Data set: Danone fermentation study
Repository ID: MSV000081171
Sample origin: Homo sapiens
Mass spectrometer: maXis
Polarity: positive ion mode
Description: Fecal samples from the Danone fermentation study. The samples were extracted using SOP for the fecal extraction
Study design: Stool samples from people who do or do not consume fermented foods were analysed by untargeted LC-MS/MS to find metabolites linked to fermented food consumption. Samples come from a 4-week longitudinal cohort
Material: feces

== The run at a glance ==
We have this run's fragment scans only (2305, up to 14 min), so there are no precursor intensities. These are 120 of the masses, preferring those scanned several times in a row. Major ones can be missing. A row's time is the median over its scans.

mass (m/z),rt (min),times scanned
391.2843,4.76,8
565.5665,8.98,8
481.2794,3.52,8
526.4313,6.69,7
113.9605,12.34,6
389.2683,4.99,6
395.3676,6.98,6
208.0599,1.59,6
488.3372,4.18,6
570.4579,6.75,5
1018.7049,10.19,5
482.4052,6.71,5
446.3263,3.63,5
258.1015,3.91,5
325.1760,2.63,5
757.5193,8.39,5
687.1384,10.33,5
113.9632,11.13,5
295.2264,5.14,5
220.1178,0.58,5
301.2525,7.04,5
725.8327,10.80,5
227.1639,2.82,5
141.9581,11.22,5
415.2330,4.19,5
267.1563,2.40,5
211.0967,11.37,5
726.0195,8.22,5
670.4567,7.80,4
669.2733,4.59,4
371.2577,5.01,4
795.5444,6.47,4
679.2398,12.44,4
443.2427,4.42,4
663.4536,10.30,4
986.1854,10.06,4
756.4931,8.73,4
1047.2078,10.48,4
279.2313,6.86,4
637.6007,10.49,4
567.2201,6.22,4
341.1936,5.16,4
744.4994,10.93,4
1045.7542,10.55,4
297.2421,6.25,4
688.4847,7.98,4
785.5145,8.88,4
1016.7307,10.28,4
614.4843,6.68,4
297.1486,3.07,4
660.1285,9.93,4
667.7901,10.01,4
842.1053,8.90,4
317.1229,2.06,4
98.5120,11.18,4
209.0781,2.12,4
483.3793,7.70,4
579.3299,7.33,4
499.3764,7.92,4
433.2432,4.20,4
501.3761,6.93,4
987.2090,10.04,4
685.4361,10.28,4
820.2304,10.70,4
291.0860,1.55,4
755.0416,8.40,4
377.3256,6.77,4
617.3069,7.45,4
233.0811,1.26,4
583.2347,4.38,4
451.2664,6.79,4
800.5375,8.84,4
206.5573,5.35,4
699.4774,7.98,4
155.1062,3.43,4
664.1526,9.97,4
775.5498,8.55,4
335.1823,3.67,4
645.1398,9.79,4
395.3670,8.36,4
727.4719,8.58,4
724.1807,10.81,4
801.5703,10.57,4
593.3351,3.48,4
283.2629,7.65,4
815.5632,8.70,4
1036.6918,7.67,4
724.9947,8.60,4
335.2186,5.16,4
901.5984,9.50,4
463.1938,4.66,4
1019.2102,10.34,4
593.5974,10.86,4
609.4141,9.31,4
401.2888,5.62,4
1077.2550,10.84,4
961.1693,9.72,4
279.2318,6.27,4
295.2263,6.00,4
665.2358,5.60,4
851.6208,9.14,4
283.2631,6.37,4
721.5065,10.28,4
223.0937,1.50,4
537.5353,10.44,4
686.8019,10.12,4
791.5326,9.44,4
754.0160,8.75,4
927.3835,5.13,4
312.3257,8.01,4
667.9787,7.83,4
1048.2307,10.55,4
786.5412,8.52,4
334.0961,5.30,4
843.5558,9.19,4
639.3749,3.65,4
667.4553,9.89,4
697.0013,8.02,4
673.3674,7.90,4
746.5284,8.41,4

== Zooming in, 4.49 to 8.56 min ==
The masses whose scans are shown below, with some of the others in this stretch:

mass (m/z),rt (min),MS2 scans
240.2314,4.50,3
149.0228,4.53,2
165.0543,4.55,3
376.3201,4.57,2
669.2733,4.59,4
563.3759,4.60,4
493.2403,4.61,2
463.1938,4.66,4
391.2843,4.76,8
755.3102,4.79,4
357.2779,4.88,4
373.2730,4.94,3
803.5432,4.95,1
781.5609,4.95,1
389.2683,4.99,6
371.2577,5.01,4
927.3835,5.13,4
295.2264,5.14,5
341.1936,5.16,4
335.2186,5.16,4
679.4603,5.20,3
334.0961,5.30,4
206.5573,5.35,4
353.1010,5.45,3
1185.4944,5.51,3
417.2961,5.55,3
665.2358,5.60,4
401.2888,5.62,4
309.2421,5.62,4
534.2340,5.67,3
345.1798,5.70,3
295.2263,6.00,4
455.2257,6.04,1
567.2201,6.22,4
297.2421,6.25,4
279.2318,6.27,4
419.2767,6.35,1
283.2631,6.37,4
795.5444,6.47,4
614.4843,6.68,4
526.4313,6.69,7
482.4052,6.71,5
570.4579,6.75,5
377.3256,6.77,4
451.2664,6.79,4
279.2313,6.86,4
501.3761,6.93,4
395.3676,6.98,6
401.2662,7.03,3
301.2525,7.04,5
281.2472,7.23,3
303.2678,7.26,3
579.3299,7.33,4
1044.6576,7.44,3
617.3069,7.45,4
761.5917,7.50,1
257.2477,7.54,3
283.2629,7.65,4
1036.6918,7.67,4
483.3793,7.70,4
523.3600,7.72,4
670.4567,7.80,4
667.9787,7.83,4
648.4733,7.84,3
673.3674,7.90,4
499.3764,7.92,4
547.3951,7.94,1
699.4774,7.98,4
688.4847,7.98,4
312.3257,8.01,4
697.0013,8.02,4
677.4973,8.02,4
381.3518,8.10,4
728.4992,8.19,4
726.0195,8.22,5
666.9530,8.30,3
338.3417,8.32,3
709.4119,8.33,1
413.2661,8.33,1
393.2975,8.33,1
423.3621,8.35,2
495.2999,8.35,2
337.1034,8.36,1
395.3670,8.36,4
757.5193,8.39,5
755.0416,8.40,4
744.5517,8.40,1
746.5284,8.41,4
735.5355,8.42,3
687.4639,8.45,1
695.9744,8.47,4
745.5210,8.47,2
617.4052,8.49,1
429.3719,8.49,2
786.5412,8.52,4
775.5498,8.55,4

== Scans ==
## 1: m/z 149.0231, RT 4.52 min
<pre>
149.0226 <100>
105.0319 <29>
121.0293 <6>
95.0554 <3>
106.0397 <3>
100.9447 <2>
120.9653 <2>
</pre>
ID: The ion is C8H5O3+. A better scan would help confirm this.

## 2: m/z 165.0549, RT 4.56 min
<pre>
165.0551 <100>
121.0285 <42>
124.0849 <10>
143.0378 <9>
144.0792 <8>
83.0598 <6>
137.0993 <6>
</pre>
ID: Ion formula probably C9H9O3+.
Peak assignments:
121.0285 C7H5O2+
165.0551 C9H9O3+ precursor

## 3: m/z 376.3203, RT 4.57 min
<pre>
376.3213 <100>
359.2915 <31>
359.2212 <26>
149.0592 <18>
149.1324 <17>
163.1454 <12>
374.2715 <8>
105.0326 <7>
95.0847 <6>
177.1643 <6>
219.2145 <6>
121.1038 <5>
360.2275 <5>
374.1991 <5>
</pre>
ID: Ion formula probably C24H42NO2+.

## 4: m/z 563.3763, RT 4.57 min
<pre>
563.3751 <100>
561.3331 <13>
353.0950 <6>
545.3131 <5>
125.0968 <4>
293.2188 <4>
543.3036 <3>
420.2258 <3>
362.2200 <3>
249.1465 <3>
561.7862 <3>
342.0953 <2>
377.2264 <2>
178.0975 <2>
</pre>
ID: The ion is C27H56NaO10+. Another ion of the same compound would help confirm this.

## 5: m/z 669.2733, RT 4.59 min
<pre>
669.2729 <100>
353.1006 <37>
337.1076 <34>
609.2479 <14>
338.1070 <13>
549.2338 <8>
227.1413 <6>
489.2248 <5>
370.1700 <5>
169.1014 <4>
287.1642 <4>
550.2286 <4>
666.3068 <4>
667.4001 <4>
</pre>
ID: Ion formula probably C30H46NaO15+. A better scan would help confirm this.
Peak assignments:
169.1014 C13H13+
227.1413 C14H20NaO+
287.1642 C18H23O3+
337.1076 C20H17O5+
549.2338 C28H37O11+
609.2479 C28H42NaO13+
669.2729 C30H46NaO15+ precursor

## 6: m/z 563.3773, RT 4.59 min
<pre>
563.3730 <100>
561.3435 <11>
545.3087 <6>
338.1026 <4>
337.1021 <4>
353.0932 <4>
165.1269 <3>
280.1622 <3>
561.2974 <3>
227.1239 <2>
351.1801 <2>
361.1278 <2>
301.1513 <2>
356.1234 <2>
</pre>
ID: The ion is C27H56NaO10+. Another ion of the same compound would help confirm this.

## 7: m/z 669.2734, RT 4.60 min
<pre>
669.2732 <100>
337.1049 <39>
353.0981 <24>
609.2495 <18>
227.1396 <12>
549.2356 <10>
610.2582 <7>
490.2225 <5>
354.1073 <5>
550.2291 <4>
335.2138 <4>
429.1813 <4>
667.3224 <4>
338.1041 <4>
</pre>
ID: Ion formula probably C30H46NaO15+. A better scan would help confirm this.
Peak assignments:
227.1396 C14H20NaO+
609.2495 C28H42NaO13+
669.2732 C30H46NaO15+ precursor

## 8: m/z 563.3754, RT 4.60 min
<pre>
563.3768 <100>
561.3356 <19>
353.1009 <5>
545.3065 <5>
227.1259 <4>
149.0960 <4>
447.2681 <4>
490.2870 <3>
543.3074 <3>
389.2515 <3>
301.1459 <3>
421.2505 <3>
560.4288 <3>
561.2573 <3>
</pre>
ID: The ion is C27H56NaO10+. Another ion of the same compound would help confirm this.

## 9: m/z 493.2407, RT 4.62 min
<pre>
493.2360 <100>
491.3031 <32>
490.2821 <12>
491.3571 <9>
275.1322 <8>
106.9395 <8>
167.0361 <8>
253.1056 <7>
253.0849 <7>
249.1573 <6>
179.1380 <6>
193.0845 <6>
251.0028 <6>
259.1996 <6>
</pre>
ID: No annotation.

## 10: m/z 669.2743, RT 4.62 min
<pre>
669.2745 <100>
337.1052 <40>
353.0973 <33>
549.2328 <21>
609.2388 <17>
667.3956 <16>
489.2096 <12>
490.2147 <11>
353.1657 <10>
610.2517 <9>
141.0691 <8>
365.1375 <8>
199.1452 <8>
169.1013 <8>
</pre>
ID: Ion formula probably C35H42N4NaO6S+. A better scan would help confirm this.
Ranked candidates for C35H42N4O6S [M+Na]+:
COc1ccc2c(OC3CC4C(=O)NC5(C(=O)O)CC5C=CCCCCN(C)C(=O)C4C3)cc(-c3nc(C(C)C)cs3)nc2c1C: 0.24
not listed: 0.76
Peak assignments:
141.0691 C11H9+
609.2388 C34H38N2NaO5S+
669.2745 C35H42N4NaO6S+ precursor

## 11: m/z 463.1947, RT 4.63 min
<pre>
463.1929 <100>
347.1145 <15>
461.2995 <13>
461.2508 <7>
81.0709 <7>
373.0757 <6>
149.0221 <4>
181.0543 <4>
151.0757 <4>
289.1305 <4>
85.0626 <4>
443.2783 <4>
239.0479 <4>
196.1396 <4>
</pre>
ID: By mass alone: 151.0757 C9H11O2+.

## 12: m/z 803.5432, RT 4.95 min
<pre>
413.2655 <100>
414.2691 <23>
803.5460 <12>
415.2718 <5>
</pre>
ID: The ion is C48H76NaO8+.
Peak assignments:
413.2655 C24H38NaO4+
803.5460 C48H76NaO8+ precursor

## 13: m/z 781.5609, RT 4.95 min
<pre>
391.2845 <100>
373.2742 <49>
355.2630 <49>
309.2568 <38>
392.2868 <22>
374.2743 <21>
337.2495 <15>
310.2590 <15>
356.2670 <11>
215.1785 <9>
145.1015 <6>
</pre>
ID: The ion is C48H77O8+. Likely class: Steroids and steroid derivatives.
Peak assignments:
145.1015 C11H13+
215.1785 C16H23+
309.2568 C23H33+
355.2630 C24H35O2+
373.2742 C24H37O3+
391.2845 C24H39O4+

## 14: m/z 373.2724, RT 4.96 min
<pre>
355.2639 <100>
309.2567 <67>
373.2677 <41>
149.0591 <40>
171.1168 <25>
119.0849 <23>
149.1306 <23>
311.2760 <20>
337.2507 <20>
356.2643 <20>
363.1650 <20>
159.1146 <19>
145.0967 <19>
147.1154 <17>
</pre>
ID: The ion is C24H37O3+. Likely class: Steroids and steroid derivatives.
Peak assignments:
119.0849 C9H11+
149.0591 C9H9O2+
171.1168 C13H15+
309.2567 C23H33+
337.2507 C24H33O+
355.2639 C24H35O2+

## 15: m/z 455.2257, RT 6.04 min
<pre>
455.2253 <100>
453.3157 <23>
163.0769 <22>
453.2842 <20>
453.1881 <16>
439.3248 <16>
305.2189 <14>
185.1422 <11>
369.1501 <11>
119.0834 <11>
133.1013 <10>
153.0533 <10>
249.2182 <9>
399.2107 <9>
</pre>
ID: Ion formula probably C21H36NaO9+. Another ion of the same compound would help confirm this.

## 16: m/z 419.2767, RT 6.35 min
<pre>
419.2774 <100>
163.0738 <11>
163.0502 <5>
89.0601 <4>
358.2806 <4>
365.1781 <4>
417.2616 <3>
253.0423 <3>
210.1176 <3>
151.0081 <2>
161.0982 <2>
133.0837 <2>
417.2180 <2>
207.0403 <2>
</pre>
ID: By mass alone: 89.0601 C4H9O2+. Commonly read as 89.0601 (polyethylene glycol unit), though other structures fit.

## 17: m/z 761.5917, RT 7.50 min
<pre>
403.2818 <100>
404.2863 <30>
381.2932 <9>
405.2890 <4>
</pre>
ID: Ion formula probably C46H81O8+.
Peak assignments:
403.2818 C25H39O4+

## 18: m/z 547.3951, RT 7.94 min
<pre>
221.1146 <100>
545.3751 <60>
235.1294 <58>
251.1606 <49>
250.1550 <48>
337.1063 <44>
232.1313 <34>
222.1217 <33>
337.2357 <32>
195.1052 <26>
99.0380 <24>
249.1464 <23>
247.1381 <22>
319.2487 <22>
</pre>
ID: No confident match or formula.

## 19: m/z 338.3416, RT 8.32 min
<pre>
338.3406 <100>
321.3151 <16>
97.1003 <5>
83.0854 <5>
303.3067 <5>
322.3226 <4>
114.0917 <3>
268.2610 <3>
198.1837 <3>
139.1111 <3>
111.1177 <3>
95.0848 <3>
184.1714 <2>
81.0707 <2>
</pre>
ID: Probably FA 22:1 amide, C22H43NO, as [M+H]+.
Peak assignments:
81.0707 C6H9+
83.0854 C6H11+
95.0848 C7H11+
97.1003 C7H13+
114.0917 C6H12NO+
139.1111 C9H15O+
321.3151 C22H41O+
338.3406 C22H44NO+ precursor

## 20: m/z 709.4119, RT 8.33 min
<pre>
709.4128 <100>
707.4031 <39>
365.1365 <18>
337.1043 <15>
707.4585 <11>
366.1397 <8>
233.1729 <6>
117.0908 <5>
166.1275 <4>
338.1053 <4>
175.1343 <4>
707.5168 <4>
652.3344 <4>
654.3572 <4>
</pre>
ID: By mass alone: 117.0908 C6H13O2+.

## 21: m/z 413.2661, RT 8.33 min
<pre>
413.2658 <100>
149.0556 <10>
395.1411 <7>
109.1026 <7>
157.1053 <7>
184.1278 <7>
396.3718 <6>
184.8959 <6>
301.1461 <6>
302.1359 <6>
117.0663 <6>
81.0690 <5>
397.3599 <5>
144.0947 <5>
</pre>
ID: Ion formula probably C24H38NaO4+.

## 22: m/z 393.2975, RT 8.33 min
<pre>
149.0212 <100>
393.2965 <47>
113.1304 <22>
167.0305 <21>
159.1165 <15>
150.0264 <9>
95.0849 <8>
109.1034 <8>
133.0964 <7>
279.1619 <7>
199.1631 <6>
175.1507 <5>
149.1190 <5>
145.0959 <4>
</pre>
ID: Ion formula probably C22H42NaO4+.
Peak assignments:
95.0849 C7H11+
159.1165 C12H15+
167.0305 C6H8NaO4+
393.2965 C22H42NaO4+ precursor

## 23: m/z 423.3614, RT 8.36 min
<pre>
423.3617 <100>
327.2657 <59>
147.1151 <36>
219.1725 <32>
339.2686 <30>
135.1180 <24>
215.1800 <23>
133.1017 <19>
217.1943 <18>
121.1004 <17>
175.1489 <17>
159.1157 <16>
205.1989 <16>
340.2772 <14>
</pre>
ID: The ion is C30H47O+. A better scan would help confirm this.

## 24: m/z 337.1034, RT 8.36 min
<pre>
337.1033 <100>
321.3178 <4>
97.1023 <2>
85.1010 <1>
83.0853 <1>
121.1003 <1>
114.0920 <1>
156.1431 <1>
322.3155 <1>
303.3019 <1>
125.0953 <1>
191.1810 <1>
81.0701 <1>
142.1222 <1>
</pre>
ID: Ion formula probably C18H18NaO5+. A better scan would help confirm this.

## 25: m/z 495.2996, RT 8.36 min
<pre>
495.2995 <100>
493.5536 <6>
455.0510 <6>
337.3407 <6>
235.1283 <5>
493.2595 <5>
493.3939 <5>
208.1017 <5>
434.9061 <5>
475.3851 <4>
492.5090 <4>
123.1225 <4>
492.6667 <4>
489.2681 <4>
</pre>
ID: The ion is C29H45NaO3P+. Another ion of the same compound would help confirm this.

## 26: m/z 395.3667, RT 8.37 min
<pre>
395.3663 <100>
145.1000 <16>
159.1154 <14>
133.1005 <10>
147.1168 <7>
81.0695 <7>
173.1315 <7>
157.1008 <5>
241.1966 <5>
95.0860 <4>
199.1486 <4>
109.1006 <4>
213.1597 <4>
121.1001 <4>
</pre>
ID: Ion formula probably C29H47+.
Ranked candidates:
Ikshusterol, CCC(CCC(C)C1CCC2C3C(O)C=C4CC(O)CCC4(C)C3CCC12C)C(C)C as [M+H-2H2O]+: 0.19
Stigmast-4-ene-3,6-diol, CCC(CCC(C)C1CCC2C3CC(O)C4=CC(O)CCC4(C)C3CCC12C)C(C)C as [M+H-2H2O]+: 0.04
CCC(CCC(C)C1CCC2C3C=CC4=CC=CCC4(C)C3CCC12C)C(C)C as [M+H]+: 0.04
not listed: 0.73
Peak assignments:
81.0695 C6H9+
95.0860 C7H11+
109.1006 C8H13+
121.1001 C9H13+
133.1005 C10H13+
145.1000 C11H13+
147.1168 C11H15+
157.1008 C12H13+
173.1315 C13H17+
199.1486 C15H19+
395.3663 C29H47+ precursor

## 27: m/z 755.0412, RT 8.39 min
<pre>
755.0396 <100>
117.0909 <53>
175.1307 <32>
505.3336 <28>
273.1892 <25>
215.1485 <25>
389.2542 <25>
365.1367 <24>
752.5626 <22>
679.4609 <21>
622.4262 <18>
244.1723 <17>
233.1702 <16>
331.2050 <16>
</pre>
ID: By mass alone: 117.0909 C6H13O2+.

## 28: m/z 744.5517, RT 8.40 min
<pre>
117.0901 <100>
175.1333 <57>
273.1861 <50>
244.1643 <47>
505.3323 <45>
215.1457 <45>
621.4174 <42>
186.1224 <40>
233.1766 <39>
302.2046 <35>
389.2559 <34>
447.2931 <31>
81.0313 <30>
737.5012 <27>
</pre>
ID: Unassigned.

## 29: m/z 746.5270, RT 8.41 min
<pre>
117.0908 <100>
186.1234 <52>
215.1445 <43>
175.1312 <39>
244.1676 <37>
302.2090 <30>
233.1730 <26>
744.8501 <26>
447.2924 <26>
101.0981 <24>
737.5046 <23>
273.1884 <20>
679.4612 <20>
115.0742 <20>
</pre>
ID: By mass alone: 117.0908 C6H13O2+.

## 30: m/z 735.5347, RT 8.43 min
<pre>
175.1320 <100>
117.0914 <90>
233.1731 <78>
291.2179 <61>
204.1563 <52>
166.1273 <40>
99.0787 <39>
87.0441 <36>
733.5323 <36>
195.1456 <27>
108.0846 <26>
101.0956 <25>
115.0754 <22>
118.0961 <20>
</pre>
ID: By mass alone: 117.0914 C6H13O2+, 115.0754 C6H11O2+, 87.0441 C4H7O2+.

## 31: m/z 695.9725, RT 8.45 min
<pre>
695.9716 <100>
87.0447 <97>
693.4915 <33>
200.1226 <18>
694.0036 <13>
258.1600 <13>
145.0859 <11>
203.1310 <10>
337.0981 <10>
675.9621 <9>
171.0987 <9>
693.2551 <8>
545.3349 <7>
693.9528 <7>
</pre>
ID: By mass alone: 145.0859 C7H13O3+, 87.0447 C4H7O2+.

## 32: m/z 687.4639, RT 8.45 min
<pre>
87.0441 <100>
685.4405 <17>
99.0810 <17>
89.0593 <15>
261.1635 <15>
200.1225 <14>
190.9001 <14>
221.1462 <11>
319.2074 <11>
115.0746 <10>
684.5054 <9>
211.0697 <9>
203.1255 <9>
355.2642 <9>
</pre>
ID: By mass alone: 99.0810 C6H11O+, 89.0593 C4H9O2+, 87.0441 C4H7O2+.

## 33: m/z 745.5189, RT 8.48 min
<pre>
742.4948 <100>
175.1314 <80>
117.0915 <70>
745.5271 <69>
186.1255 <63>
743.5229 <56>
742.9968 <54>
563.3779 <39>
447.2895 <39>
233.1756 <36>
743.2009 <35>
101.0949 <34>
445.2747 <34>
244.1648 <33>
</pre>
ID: By mass alone: 117.0915 C6H13O2+.

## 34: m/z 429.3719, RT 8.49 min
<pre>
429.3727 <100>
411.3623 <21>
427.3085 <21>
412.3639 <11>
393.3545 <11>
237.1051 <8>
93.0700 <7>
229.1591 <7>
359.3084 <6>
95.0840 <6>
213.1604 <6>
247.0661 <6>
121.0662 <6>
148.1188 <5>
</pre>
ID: The ion is C29H49O2+.

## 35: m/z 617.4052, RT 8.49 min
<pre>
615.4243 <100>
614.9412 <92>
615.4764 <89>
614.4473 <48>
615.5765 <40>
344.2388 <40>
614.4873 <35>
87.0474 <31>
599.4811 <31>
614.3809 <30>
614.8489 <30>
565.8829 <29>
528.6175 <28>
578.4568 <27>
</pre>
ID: Ion formula probably C36H57O8+. A better scan would help confirm this.

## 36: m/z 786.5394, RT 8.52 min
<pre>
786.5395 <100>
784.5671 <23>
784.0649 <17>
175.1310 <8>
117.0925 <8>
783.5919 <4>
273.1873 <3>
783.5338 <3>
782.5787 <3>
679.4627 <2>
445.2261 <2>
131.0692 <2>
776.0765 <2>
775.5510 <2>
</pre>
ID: Ion formula probably C46H77NO7P+. A better scan would help confirm this.

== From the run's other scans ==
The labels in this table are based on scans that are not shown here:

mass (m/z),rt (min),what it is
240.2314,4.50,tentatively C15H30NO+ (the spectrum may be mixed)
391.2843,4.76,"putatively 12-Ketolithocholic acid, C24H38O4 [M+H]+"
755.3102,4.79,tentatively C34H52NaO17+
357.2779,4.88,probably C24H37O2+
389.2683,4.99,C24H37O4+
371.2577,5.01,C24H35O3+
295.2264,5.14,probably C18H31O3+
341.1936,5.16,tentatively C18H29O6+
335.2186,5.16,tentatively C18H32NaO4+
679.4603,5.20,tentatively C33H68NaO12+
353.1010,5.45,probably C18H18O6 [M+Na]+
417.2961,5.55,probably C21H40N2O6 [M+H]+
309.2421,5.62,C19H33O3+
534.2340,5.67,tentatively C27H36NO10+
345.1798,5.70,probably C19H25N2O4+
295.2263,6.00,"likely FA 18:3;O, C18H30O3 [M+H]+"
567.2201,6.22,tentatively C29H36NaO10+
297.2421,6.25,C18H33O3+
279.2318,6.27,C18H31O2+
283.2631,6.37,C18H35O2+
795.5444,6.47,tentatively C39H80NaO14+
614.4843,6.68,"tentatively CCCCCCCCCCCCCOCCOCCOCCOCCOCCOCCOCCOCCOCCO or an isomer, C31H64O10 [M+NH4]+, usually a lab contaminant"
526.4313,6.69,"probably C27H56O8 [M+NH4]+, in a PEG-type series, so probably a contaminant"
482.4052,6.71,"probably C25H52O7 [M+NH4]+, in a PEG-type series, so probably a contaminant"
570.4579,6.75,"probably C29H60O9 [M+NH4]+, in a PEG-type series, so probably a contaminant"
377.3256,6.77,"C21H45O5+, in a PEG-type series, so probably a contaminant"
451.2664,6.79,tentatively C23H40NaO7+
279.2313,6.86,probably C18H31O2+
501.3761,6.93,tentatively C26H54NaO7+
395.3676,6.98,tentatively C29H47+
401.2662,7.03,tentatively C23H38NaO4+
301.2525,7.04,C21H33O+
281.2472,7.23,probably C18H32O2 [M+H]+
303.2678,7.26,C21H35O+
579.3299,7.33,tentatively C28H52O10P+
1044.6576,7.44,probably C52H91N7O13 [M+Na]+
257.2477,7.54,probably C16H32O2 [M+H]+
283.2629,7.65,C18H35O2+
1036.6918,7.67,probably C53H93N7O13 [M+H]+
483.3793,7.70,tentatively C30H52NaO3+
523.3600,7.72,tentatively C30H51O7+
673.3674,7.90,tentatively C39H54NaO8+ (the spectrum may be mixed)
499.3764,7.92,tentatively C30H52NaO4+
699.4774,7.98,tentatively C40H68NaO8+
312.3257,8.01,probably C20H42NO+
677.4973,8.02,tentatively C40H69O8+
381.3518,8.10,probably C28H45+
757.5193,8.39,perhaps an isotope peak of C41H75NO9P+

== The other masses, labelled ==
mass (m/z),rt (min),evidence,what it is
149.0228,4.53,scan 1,probably C8H5O3+
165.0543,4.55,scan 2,tentatively C9H9O3+
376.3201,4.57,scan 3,tentatively C24H42NO2+
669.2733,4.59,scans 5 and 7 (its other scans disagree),tentatively C30H46NaO15+
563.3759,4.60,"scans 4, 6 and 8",probably C27H56NaO10+
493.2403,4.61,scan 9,not assigned
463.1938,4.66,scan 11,not assigned
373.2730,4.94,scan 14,C24H37O3+
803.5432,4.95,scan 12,C48H76NaO8+
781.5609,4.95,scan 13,C48H77O8+
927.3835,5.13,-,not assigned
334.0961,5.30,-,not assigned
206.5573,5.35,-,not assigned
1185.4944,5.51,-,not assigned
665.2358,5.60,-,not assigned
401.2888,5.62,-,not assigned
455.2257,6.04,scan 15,tentatively C21H36NaO9+
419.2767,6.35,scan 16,not assigned
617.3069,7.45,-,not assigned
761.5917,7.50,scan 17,tentatively C46H81O8+
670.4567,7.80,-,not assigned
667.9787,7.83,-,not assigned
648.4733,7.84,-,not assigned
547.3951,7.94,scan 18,not assigned
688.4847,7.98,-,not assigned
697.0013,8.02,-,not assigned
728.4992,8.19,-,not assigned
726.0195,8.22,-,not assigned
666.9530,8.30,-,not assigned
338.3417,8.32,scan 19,"likely FA 22:1 amide, C22H43NO [M+H]+, usually a lab contaminant"
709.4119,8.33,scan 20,not assigned
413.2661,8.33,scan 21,tentatively C24H38NaO4+
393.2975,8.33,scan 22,tentatively C22H42NaO4+
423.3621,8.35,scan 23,probably C30H47O+
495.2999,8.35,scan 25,probably C29H45NaO3P+
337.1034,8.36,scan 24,tentatively C18H18NaO5+
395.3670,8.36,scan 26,tentatively C29H47+
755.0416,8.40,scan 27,not assigned
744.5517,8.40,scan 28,not assigned
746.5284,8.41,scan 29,not assigned
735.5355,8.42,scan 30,not assigned
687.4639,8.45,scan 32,not assigned
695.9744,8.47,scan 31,not assigned
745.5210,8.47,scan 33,not assigned
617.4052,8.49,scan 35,tentatively C36H57O8+
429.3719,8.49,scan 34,probably C29H49O2+
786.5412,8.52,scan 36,tentatively C46H77NO7P+
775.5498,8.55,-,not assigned